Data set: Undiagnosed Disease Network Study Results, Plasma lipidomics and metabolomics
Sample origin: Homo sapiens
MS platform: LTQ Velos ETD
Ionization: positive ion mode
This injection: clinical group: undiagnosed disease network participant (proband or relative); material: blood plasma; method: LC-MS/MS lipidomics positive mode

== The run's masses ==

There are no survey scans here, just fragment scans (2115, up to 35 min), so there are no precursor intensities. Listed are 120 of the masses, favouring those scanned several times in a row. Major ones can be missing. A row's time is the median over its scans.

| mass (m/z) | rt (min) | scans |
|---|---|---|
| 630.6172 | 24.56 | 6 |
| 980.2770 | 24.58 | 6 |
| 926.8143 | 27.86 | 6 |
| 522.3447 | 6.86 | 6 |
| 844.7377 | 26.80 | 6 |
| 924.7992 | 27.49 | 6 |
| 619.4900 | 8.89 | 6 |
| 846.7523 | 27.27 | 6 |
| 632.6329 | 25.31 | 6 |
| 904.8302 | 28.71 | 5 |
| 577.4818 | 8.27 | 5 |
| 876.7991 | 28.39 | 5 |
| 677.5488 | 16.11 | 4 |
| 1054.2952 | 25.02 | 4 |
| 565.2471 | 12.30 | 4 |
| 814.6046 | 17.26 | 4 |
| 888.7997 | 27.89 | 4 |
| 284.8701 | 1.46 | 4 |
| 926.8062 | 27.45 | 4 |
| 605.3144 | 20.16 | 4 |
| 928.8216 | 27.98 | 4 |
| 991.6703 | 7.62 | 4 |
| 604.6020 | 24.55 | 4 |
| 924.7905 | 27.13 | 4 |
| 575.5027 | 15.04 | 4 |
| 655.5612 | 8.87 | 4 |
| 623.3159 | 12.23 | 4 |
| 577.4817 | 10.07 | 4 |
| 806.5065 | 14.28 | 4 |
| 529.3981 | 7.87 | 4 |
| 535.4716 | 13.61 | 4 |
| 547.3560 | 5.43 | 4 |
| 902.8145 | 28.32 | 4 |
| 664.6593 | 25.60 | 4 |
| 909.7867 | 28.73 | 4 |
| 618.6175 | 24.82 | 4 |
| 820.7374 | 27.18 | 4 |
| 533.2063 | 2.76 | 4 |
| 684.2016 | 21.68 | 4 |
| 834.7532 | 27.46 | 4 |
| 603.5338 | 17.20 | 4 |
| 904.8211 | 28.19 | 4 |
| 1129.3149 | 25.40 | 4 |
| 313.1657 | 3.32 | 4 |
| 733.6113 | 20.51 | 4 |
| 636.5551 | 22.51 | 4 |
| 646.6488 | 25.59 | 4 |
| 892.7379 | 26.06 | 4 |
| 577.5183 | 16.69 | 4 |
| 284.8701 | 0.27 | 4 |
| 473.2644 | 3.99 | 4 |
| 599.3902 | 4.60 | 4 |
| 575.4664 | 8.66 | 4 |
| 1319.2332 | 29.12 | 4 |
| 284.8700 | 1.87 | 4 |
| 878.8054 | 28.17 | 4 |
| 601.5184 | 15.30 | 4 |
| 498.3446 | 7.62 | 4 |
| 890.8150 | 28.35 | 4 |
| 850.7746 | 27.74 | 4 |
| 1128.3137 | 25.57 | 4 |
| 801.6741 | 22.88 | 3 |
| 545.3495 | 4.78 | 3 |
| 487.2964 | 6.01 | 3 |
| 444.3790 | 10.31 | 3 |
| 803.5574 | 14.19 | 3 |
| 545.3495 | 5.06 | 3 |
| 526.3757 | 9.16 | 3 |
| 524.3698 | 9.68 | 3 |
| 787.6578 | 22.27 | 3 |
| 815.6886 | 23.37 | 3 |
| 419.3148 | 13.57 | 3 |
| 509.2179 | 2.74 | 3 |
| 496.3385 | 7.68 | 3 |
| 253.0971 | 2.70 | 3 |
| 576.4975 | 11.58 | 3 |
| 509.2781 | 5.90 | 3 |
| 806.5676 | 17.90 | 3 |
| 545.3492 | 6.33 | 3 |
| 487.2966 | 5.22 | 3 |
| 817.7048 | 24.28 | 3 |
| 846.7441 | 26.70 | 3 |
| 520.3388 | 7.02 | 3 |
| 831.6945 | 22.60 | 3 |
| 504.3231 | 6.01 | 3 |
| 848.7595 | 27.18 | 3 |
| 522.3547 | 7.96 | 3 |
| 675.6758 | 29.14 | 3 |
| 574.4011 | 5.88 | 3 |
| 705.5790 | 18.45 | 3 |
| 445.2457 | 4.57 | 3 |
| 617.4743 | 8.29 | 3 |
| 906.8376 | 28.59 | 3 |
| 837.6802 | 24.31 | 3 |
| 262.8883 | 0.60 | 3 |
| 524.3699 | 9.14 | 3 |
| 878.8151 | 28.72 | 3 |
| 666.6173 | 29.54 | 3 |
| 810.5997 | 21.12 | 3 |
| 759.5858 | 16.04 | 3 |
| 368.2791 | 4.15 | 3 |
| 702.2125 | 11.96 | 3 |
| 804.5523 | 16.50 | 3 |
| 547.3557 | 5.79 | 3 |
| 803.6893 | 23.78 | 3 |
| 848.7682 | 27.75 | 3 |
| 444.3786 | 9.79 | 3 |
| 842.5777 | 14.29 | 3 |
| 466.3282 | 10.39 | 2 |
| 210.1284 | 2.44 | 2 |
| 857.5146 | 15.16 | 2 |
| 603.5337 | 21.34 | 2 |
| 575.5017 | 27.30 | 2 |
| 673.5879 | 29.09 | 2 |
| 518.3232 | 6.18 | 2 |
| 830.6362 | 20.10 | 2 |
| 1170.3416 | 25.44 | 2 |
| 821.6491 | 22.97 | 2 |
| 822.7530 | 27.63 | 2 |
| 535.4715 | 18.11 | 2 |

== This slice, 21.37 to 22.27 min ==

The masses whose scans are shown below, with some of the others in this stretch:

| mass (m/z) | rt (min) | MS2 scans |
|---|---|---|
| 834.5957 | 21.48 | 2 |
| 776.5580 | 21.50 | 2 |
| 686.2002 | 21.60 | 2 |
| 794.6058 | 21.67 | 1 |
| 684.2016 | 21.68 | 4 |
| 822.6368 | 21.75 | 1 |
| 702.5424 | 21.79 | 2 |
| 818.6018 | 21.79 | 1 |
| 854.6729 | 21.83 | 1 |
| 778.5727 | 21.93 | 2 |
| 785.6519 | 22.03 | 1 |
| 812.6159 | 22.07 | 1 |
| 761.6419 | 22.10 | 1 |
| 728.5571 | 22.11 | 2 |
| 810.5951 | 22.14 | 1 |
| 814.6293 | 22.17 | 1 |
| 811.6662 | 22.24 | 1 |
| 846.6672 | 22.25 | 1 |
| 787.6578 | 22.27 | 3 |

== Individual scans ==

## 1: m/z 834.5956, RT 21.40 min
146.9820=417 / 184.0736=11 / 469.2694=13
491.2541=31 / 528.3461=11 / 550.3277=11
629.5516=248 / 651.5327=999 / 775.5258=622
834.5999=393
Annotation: Best ion formula, uncertain: C46H86NNaO8P+.

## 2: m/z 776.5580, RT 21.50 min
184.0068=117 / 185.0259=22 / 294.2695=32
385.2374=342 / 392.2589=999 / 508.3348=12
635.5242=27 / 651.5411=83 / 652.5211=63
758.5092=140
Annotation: The ion is C45H79NO7P+. A better scan would help confirm this.

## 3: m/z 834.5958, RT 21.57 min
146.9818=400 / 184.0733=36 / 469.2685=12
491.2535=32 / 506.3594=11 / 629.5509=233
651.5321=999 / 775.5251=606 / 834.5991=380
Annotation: Best ion formula, uncertain: C46H86NNaO8P+. Likely class: Glycerophospholipids.

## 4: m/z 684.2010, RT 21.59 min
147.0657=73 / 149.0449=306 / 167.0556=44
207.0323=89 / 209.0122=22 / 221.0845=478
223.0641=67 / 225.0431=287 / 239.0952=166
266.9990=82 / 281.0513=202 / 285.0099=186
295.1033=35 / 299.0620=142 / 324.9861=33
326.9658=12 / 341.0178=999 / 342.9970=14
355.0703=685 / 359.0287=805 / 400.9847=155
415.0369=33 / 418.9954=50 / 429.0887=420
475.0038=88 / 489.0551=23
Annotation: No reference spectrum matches. No confident formula. Small ions: 149.0449 C5H9O5+, 147.0657 C6H11O4+.

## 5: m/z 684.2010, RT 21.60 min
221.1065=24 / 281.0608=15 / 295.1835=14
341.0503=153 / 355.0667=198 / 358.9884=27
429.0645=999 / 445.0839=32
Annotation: Reads as siloxane background ion. A better scan would help confirm this.

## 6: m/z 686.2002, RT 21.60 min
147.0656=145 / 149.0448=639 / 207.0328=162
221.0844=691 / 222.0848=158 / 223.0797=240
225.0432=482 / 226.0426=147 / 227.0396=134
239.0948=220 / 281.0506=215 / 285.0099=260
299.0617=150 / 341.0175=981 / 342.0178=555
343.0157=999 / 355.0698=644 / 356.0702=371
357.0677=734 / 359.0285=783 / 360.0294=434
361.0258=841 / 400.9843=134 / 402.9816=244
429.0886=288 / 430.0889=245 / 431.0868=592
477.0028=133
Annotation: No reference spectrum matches. No confident formula. Small ions: 149.0448 C5H9O5+, 147.0656 C6H11O4+.

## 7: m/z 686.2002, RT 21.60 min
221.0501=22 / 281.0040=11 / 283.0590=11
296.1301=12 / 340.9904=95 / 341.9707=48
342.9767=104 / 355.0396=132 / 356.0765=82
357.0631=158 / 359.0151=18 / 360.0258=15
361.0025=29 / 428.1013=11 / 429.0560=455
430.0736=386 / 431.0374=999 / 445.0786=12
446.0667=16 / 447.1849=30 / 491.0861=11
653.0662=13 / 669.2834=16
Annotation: Reads as siloxane background ion. A better scan would help confirm this.

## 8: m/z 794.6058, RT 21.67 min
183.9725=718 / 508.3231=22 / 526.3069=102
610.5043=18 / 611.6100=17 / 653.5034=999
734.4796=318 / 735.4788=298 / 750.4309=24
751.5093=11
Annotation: Best ion formula, uncertain: C46H85NO7P+. Much of the strong signal is not assigned to this ion.

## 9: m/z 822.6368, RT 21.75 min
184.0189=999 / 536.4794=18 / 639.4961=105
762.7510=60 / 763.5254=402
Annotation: Best ion formula, uncertain: C48H89NO7P+. A better scan would help confirm this. Much of the strong signal is not assigned to this ion.

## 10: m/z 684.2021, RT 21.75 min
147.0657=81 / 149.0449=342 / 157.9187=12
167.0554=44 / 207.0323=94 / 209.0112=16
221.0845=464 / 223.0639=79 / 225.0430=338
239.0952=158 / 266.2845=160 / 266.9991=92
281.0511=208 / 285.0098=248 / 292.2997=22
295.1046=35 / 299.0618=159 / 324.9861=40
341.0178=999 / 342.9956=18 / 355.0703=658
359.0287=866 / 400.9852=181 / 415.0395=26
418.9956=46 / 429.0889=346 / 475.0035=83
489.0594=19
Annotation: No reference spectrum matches. No confident formula. Small ions: 149.0449 C5H9O5+, 147.0657 C6H11O4+.

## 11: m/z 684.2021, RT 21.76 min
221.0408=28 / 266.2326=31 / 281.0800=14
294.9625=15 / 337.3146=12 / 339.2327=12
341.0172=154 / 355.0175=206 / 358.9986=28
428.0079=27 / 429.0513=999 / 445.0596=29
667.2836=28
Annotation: Reads as siloxane background ion. A better scan would help confirm this.

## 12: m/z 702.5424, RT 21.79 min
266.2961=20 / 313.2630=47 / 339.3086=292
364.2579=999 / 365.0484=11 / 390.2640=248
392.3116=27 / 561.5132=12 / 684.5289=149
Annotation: The ion is C39H77NO7P+. A better scan would help confirm this.

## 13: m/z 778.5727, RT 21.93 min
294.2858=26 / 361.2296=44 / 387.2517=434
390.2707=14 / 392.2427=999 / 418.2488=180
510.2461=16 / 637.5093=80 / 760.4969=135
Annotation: Best ion formula, uncertain: C45H81NO7P+. A better scan would help confirm this.

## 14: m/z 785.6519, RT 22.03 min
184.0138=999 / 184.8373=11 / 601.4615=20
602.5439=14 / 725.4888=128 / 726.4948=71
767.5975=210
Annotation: Ion C45H90N2O6P+, likely [M+H]+ of C45H89N2O6P; structure open.

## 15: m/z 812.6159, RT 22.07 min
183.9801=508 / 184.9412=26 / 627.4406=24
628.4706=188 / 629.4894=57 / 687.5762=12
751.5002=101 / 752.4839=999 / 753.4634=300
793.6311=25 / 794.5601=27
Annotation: The ion is C46H87NO8P+. A better scan would help confirm this. Much of the strong signal is not assigned to this ion.

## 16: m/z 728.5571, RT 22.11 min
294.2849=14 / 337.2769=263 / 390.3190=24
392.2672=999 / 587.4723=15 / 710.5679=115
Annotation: Best ion formula, uncertain: C41H79NO7P+.

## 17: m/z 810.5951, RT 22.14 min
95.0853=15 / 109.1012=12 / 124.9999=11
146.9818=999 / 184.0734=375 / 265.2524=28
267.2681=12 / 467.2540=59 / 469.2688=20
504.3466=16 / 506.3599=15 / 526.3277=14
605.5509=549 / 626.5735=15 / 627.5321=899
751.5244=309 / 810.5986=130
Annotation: Best ion formula, uncertain: C44H86NNaO8P+. A better scan would help confirm this.

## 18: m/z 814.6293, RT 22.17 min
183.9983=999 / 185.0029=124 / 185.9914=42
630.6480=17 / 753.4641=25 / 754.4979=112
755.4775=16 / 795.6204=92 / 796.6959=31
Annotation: Best ion formula, uncertain: C46H89NO8P+. A better scan would help confirm this. Much of the strong signal is not assigned to this ion.

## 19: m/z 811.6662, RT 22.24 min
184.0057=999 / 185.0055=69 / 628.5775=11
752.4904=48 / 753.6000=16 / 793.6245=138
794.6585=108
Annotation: Best ion formula, uncertain: C47H92N2O6P+. A better scan would help confirm this.

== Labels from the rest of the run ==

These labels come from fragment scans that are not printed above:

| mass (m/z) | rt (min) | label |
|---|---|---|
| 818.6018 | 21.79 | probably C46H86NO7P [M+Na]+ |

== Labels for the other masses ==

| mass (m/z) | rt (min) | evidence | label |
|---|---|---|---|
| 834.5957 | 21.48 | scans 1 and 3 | tentatively C46H86NNaO8P+ |
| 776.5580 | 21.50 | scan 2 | probably C45H79NO7P+ |
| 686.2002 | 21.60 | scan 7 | probably a siloxane background ion |
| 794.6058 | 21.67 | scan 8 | tentatively C46H85NO7P+ (the spectrum may be mixed) |
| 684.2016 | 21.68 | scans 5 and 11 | probably a siloxane background ion |
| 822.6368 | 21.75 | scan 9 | tentatively C48H89NO7P+ (the spectrum may be mixed) |
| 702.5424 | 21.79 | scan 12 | probably C39H77NO7P+ |
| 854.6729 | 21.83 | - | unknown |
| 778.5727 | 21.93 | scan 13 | tentatively C45H81NO7P+ |
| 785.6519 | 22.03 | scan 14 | probably C45H89N2O6P [M+H]+ |
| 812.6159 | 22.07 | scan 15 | probably C46H87NO8P+ (the spectrum may be mixed) |
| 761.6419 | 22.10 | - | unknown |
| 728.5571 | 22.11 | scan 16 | tentatively C41H79NO7P+ |
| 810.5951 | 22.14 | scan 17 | tentatively C44H86NNaO8P+ |
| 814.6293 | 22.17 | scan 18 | tentatively C46H89NO8P+ (the spectrum may be mixed) |
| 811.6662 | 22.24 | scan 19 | tentatively C47H92N2O6P+ |
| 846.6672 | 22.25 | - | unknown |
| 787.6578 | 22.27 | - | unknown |